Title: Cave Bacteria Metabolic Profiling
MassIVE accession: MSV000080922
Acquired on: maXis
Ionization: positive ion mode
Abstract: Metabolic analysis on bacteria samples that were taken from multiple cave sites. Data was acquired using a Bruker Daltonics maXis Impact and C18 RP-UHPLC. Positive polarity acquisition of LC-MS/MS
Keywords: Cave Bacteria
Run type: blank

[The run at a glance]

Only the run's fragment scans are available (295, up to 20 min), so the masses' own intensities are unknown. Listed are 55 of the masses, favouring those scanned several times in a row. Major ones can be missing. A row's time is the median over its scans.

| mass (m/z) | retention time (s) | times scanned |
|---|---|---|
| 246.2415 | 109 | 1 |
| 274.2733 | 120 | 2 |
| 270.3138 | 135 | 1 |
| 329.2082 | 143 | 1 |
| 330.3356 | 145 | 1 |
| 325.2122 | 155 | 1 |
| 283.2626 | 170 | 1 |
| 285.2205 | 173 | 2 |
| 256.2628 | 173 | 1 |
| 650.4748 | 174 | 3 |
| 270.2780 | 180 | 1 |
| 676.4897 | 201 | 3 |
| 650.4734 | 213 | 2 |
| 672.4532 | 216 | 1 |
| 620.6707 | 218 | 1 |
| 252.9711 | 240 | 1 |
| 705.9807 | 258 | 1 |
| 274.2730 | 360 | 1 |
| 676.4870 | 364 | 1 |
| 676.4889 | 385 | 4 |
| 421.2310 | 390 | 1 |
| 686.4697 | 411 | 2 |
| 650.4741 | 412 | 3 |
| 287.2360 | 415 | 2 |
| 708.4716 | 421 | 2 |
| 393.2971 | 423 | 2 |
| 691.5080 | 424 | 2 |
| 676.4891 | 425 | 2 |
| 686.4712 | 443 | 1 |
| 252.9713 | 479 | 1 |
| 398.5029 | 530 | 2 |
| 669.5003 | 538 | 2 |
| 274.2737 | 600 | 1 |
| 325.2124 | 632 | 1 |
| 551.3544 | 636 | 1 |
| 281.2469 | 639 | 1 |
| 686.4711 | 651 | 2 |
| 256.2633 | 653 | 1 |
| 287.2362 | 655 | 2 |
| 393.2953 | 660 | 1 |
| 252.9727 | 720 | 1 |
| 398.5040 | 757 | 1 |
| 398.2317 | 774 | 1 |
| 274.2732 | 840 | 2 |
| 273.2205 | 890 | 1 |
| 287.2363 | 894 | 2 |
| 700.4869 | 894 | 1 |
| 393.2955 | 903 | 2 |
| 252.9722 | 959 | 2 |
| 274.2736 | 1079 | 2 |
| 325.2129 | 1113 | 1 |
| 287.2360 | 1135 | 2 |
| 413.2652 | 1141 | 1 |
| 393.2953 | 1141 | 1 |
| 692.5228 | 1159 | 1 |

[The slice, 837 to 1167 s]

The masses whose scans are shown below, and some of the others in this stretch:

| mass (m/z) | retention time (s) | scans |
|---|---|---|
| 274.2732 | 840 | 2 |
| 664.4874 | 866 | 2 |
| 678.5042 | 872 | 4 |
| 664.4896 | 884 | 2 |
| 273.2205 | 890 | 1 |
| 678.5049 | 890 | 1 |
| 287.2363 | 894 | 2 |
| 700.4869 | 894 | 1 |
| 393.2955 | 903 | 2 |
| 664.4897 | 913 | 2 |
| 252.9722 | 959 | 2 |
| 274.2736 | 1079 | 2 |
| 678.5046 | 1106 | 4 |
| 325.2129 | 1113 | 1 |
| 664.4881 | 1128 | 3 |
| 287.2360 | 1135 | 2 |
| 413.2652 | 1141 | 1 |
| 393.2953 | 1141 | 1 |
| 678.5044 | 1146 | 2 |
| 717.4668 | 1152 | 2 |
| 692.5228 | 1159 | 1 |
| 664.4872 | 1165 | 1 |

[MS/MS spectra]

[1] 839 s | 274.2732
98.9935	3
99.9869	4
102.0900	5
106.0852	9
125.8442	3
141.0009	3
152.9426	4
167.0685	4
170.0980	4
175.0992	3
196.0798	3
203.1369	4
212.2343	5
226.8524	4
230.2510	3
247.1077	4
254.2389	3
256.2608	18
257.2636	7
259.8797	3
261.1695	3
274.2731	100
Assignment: Ion formula probably C16H36NO2+.

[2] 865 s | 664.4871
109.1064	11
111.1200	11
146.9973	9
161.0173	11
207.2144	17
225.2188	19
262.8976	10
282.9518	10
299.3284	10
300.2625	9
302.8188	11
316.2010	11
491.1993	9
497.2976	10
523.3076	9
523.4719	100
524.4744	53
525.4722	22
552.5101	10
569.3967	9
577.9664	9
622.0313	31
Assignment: PE 30:0, C35H70NO8P, [M+H]+; phosphatidylethanolamine by its class-specific fragments. Only the total of carbons and double bonds is known.
Peaks:
- 225.2188: C15H29O+
- 299.3284: C20H43O+
- 316.2010: C16H31NO3P+
- 523.4719: C33H63O4+
- 569.3967: C32H58O6P+

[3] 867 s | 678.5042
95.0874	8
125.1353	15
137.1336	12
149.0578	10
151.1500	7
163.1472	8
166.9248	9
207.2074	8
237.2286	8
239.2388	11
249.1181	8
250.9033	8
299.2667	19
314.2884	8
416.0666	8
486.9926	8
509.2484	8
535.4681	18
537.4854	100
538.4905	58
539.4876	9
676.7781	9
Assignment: Lipid: PE 31:0 (C36H72NO8P, [M+H]+).
Peaks:
- 95.0874: C7H11+
- 137.1336: C10H17+
- 151.1500: C11H19+
- 163.1472: C12H19+
- 239.2388: C16H31O+
- 537.4854: C34H65O4+

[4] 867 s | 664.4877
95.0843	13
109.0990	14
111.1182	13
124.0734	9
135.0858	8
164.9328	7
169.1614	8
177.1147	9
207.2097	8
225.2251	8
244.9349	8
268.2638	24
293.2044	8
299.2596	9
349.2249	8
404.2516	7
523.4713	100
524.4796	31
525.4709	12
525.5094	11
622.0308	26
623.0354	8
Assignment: phosphatidylethanolamine; PE 30:0; C35H70NO8P; [M+H]+.
Peaks:
- 95.0843: C7H11+
- 111.1182: C8H15+
- 207.2097: C15H27+
- 268.2638: C17H34NO+
- 299.2596: C18H35O3+
- 404.2516: C20H39NO5P+
- 523.4713: C33H63O4+

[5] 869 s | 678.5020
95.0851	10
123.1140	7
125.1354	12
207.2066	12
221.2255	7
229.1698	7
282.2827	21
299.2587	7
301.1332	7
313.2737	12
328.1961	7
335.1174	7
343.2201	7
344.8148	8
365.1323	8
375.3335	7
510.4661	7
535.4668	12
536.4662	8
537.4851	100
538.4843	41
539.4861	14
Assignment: Ion C36H73NO8P+, likely [M+H]+ of C36H72NO8P; structure open. Class: Glycerophospholipids.
Peaks:
- 95.0851: C7H11+
- 221.2255: C16H29+
- 282.2827: C18H36NO+
- 299.2587: C18H35O3+
- 313.2737: C19H37O3+
- 510.4661: C35H60NO+
- 536.4662: C33H62NO4+
- 537.4851: C34H65O4+
- 538.4843: C33H64NO4+

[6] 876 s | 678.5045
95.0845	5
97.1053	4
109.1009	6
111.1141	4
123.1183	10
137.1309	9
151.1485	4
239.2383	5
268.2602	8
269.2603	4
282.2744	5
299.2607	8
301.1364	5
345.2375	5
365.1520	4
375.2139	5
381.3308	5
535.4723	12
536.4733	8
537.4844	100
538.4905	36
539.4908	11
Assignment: phosphatidylethanolamine; PE 31:0; C36H72NO8P; [M+H]+.
Peaks:
- 95.0845: C7H11+
- 109.1009: C8H13+
- 123.1183: C9H15+
- 137.1309: C10H17+
- 151.1485: C11H19+
- 239.2383: C16H31O+
- 375.2139: C15H36O8P+
- 535.4723: C34H63O4+
- 537.4844: C34H65O4+

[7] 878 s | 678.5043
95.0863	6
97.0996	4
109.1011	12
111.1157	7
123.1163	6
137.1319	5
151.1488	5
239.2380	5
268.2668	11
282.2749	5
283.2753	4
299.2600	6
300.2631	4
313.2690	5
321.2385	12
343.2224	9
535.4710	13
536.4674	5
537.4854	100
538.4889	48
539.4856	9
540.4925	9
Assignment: PE 31:0, C36H72NO8P, [M+H]+; phosphatidylethanolamine by its class-specific fragments.
Peaks:
- 95.0863: C7H11+
- 97.0996: C7H13+
- 109.1011: C8H13+
- 111.1157: C8H15+
- 123.1163: C9H15+
- 137.1319: C10H17+
- 151.1488: C11H19+
- 239.2380: C16H31O+
- 268.2668: C17H34NO+
- 299.2600: C18H35O3+
- 535.4710: C34H63O4+
- 536.4674: C33H62NO4+
- 537.4854: C34H65O4+

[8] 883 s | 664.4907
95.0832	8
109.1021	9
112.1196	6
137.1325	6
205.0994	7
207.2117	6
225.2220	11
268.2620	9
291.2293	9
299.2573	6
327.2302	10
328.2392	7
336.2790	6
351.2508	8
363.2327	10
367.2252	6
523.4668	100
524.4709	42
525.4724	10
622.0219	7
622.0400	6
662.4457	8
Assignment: [M+H]+ of PE 30:0, C35H70NO8P (rule-based lipid annotation).
Peaks:
- 109.1021: C8H13+
- 137.1325: C10H17+
- 207.2117: C15H27+
- 225.2220: C15H29O+
- 268.2620: C17H34NO+
- 291.2293: C19H31O2+
- 299.2573: C18H35O3+
- 351.2508: C21H35O4+
- 367.2252: C17H36O6P+

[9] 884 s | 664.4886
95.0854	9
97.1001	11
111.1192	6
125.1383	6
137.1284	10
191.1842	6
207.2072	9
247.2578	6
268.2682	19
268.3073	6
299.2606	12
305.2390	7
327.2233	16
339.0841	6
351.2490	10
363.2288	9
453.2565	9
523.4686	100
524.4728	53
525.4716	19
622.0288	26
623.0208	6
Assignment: phosphatidylethanolamine; PE 30:0; C35H70NO8P; [M+H]+.
Peaks:
- 95.0854: C7H11+
- 97.1001: C7H13+
- 453.2565: C21H42O8P+
- 523.4686: C33H63O4+

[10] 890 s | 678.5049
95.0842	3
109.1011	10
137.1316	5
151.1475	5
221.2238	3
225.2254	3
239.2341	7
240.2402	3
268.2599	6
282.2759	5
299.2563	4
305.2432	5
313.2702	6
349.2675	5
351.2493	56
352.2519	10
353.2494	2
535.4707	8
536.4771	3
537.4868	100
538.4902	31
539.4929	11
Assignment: Level 3: PE 31:0 | C36H72NO8P | [M+H]+. Only the total of carbons and double bonds is known.
Peaks:
- 109.1011: C8H13+
- 137.1316: C10H17+
- 151.1475: C11H19+
- 299.2563: C18H35O3+
- 351.2493: C21H35O4+
- 535.4707: C34H63O4+
- 537.4868: C34H65O4+

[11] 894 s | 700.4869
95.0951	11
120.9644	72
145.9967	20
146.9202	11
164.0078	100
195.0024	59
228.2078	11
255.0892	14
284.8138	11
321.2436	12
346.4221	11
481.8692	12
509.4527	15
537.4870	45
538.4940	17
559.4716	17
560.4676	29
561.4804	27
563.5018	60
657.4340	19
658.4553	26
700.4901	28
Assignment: Ion formula probably C36H72NNaO8P+. Class: Glycerophospholipids.
Peaks:
- 145.9967: C2H6NNaO3P+
- 164.0078: C2H8NNaO4P+
- 195.0024: C3H9NaO6P+
- 559.4716: C34H64NaO4+
- 563.5018: C34H68NaO4+
- 700.4901: C36H72NNaO8P+ (precursor)

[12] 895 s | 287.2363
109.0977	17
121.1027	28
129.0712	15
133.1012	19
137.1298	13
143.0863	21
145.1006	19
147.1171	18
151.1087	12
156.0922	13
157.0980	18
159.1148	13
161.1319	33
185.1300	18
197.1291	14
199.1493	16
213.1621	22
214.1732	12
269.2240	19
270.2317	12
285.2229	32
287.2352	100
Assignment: Ion formula C20H31O+; adduct and structure open.
Peaks:
- 121.1027: C9H13+
- 129.0712: C10H9+
- 133.1012: C10H13+
- 143.0863: C11H11+
- 145.1006: C11H13+
- 147.1171: C11H15+
- 161.1319: C12H17+
- 199.1493: C15H19+ (loss of C5H12O)
- 213.1621: C16H21+ (loss of C4H10O)
- 269.2240: C20H29+ (loss of H2O)
- 287.2352: C20H31O+ (precursor)

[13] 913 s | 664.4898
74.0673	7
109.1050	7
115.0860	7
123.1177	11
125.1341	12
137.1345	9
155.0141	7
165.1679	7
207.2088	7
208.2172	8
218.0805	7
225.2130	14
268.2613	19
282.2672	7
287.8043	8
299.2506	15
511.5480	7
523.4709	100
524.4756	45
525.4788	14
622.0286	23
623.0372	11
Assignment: PE 30:0, C35H70NO8P, [M+H]+; phosphatidylethanolamine by its class-specific fragments.
Peaks:
- 123.1177: C9H15+
- 125.1341: C9H17+
- 137.1345: C10H17+
- 207.2088: C15H27+
- 268.2613: C17H34NO+
- 511.5480: C34H71O2+
- 523.4709: C33H63O4+

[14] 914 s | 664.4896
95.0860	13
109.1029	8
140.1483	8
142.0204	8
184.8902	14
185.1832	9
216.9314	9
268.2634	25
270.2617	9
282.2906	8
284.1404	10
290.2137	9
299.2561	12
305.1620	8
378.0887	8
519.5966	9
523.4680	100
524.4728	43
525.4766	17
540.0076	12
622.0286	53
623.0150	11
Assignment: Level 3: PE 30:0 | C35H70NO8P | [M+H]+. Sum composition; the individual chains are not resolved.
Peaks:
- 95.0860: C7H11+
- 109.1029: C8H13+
- 268.2634: C17H34NO+
- 290.2137: C18H28NO2+
- 299.2561: C18H35O3+

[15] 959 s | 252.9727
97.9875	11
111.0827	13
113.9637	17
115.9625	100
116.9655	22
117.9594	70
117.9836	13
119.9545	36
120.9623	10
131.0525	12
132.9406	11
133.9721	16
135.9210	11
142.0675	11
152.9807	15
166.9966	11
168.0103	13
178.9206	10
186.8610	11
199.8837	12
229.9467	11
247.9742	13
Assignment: Likely inorganic or metal-containing ion. A better scan would help confirm this.

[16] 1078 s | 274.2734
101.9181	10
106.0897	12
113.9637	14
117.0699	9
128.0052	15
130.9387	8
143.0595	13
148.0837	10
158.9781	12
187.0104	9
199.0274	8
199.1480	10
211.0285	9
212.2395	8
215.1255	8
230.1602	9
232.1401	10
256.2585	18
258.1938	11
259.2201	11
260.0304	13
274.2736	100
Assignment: Ion formula probably C16H36NO2+. Some main peaks are unassigned, so the spectrum may be mixed.

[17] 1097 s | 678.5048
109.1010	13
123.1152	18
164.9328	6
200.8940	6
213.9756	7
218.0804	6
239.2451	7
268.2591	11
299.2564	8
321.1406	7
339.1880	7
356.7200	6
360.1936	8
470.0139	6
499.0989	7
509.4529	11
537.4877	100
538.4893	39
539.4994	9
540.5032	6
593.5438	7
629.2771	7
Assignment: phosphatidylethanolamine; PE 31:0; C36H72NO8P; [M+H]+. Sum composition; the individual chains are not resolved.
Peaks:
- 109.1010: C8H13+
- 123.1152: C9H15+
- 213.9756: C3H5NO8P+
- 299.2564: C18H35O3+
- 537.4877: C34H65O4+

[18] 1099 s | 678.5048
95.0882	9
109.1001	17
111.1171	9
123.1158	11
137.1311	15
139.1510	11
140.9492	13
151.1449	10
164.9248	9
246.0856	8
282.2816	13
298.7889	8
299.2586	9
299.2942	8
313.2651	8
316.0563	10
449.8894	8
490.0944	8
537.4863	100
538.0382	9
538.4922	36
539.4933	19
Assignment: Ion C36H73NO8P+, likely [M+H]+ of C36H72NO8P; structure open. Class: Glycerophospholipids.
Peaks:
- 109.1001: C8H13+
- 111.1171: C8H15+
- 123.1158: C9H15+
- 137.1311: C10H17+
- 282.2816: C18H36NO+
- 299.2586: C18H35O3+
- 299.2942: C19H39O2+
- 537.4863: C34H65O4+

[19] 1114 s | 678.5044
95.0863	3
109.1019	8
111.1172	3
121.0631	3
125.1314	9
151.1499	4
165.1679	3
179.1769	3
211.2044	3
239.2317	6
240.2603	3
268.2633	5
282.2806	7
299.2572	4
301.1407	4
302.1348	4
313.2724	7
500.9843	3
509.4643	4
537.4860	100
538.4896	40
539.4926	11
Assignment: Level 3: PE 31:0 | C36H72NO8P | [M+H]+.
Peaks:
- 109.1019: C8H13+
- 125.1314: C9H17+
- 151.1499: C11H19+
- 268.2633: C17H34NO+
- 282.2806: C18H36NO+
- 302.1348: C10H25NO7P+
- 313.2724: C19H37O3+
- 537.4860: C34H65O4+

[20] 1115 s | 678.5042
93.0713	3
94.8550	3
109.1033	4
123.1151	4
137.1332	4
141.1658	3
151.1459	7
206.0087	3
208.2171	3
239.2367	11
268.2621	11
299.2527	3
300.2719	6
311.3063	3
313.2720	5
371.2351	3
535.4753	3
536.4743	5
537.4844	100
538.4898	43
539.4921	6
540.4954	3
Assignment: Fragments are those of a phosphatidylethanolamine. Mass fits PE 31:0, C36H72NO8P, as [M+H]+.
Peaks:
- 123.1151: C9H15+
- 137.1332: C10H17+
- 239.2367: C16H31O+
- 268.2621: C17H34NO+
- 300.2719: C21H34N+
- 313.2720: C19H37O3+
- 537.4844: C34H65O4+

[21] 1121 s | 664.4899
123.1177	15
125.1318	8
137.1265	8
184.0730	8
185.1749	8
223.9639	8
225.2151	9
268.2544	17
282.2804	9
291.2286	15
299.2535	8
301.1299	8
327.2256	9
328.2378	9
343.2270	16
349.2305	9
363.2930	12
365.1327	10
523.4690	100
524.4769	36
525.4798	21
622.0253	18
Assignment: Ion formula C35H71NO8P+; adduct and structure open.
Peaks:
- 123.1177: C9H15+
- 125.1318: C9H17+
- 184.0730: C5H15NO4P+
- 282.2804: C18H36NO+
- 291.2286: C19H31O2+
- 523.4690: C33H63O4+

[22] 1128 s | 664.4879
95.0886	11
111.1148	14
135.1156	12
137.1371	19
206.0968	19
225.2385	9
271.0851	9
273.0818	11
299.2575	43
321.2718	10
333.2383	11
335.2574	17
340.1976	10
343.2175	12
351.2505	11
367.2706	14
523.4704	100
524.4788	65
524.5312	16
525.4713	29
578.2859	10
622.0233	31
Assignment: Level 3: PE 30:0 | C35H70NO8P | [M+H]+.
Peaks:
- 135.1156: C10H15+
- 206.0968: C15H12N+
- 299.2575: C18H35O3+
- 335.2574: C21H35O3+
- 351.2505: C21H35O4+
- 523.4704: C33H63O4+

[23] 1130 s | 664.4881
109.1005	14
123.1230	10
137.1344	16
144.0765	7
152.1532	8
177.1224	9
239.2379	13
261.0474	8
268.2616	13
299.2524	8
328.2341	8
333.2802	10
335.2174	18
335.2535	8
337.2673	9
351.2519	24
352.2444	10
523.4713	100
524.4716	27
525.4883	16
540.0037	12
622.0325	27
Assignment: Lipid: PE 30:0 (C35H70NO8P, [M+H]+). Only the total of carbons and double bonds is known.
Peaks:
- 109.1005: C8H13+
- 137.1344: C10H17+
- 239.2379: C16H31O+
- 268.2616: C17H34NO+
- 333.2802: C22H37O2+
- 351.2519: C21H35O4+
- 523.4713: C33H63O4+
- 525.4883: C33H65O4+

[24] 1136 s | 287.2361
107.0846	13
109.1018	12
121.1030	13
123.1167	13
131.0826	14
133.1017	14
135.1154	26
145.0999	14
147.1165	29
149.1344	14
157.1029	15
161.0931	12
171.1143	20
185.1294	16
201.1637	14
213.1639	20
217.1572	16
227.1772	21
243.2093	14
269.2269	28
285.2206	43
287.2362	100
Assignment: Ion formula C20H31O+; adduct and structure open.
Peaks:
- 107.0846: C8H11+
- 109.1018: C8H13+
- 121.1030: C9H13+
- 123.1167: C9H15+
- 133.1017: C10H13+
- 135.1154: C10H15+
- 145.0999: C11H13+
- 147.1165: C11H15+
- 149.1344: C11H17+
- 157.1029: C12H13+
- 201.1637: C15H21+ (loss of C5H10O)
- 213.1639: C16H21+ (loss of C4H10O)
- 217.1572: C15H21O+ (loss of C5H10)
- 227.1772: C17H23+ (loss of C3H8O)
- 243.2093: C18H27+ (loss of C2H4O)
- 269.2269: C20H29+ (loss of H2O)
- 287.2362: C20H31O+ (precursor)

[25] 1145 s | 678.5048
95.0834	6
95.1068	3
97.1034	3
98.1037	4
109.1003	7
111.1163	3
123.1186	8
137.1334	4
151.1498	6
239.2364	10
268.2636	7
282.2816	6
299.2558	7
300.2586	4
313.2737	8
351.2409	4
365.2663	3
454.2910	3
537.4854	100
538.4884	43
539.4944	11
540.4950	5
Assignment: phosphatidylethanolamine; PE 31:0; C36H72NO8P; [M+H]+.
Peaks:
- 109.1003: C8H13+
- 123.1186: C9H15+
- 151.1498: C11H19+
- 239.2364: C16H31O+
- 268.2636: C17H34NO+
- 282.2816: C18H36NO+
- 299.2558: C18H35O3+
- 313.2737: C19H37O3+
- 537.4854: C34H65O4+

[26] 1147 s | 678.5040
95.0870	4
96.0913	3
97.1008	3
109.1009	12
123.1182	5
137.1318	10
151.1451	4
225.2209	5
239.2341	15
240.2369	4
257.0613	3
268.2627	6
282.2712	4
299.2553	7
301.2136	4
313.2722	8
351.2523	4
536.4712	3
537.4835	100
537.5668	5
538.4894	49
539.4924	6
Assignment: Fragments are those of a phosphatidylethanolamine. Mass fits PE 31:0, C36H72NO8P, as [M+H]+. Sum composition; the individual chains are not resolved.
Peaks:
- 109.1009: C8H13+
- 123.1182: C9H15+
- 137.1318: C10H17+
- 225.2209: C15H29O+
- 268.2627: C17H34NO+
- 299.2553: C18H35O3+
- 313.2722: C19H37O3+
- 351.2523: C21H35O4+

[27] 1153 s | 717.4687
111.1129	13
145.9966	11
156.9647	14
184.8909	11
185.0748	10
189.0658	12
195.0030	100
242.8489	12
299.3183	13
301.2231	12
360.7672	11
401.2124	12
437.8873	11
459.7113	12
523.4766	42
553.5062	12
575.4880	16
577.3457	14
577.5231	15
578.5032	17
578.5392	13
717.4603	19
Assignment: Ion formula probably C36H71NaO10P+.
Peaks:
- 156.9647: C3H3NaO4P+
- 195.0030: C3H9NaO6P+
- 523.4766: C33H63O4+
- 577.5231: C35H70NaO4+
- 717.4603: C36H71NaO10P+ (precursor)

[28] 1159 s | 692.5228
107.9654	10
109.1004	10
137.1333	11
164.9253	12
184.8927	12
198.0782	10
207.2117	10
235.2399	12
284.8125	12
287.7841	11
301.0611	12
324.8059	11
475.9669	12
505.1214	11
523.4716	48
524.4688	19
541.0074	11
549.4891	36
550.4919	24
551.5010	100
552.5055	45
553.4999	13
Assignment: [M+H]+ of PE 32:0, C37H74NO8P (rule-based lipid annotation).
Peaks:
- 109.1004: C8H13+
- 137.1333: C10H17+
- 198.0782: C9H12NO4+
- 207.2117: C15H27+
- 235.2399: C17H31+
- 523.4716: C33H63O4+
- 524.4688: C32H62NO4+
- 549.4891: C35H65O4+
- 550.4919: C31H69NO4P+
- 551.5010: C35H67O4+

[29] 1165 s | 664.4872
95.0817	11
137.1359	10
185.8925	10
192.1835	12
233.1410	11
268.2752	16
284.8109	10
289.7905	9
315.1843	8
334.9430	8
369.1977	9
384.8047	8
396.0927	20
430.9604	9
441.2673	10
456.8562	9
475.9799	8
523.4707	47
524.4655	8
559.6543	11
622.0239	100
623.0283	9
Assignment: Level 3: PE 30:0 | C35H70NO8P | [M+H]+.
Peaks:
- 523.4707: C33H63O4+

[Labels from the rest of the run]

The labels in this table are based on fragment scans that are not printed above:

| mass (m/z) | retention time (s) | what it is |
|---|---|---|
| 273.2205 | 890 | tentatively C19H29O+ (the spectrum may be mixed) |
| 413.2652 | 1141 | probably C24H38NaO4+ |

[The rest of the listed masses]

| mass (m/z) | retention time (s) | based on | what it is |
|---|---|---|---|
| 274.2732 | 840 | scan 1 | tentatively C16H36NO2+ |
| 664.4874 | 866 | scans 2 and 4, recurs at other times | PE 30:0, C35H70NO8P [M+H]+ (perhaps background, or a peak's tail) |
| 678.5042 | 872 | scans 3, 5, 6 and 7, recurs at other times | PE 31:0, C36H72NO8P [M+H]+ (perhaps background, or a peak's tail) |
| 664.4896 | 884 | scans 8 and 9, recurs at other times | PE 30:0, C35H70NO8P [M+H]+ (perhaps background, or a peak's tail) |
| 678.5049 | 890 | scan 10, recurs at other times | PE 31:0, C36H72NO8P [M+H]+ (perhaps background, or a peak's tail) |
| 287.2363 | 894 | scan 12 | C20H31O+ |
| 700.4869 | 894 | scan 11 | tentatively C36H72NNaO8P+ |
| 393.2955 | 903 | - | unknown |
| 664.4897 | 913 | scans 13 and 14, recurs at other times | PE 30:0, C35H70NO8P [M+H]+ (perhaps background, or a peak's tail) |
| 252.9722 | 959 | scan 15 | probably an inorganic or metal-containing ion |
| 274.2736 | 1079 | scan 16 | tentatively C16H36NO2+ (the spectrum may be mixed) |
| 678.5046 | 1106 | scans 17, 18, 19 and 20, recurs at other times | PE 31:0, C36H72NO8P [M+H]+ (perhaps background, or a peak's tail) |
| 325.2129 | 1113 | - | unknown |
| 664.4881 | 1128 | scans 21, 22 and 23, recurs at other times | PE 30:0, C35H70NO8P [M+H]+ (perhaps background, or a peak's tail) |
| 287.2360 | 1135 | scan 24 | C20H31O+ |
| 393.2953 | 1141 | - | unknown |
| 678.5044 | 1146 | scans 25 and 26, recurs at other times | PE 31:0, C36H72NO8P [M+H]+ (perhaps background, or a peak's tail) |
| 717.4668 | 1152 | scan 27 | tentatively C36H71NaO10P+ |
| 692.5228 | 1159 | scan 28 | PE 32:0, C37H74NO8P [M+H]+ |
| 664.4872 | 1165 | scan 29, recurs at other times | PE 30:0, C35H70NO8P [M+H]+ (perhaps background, or a peak's tail) |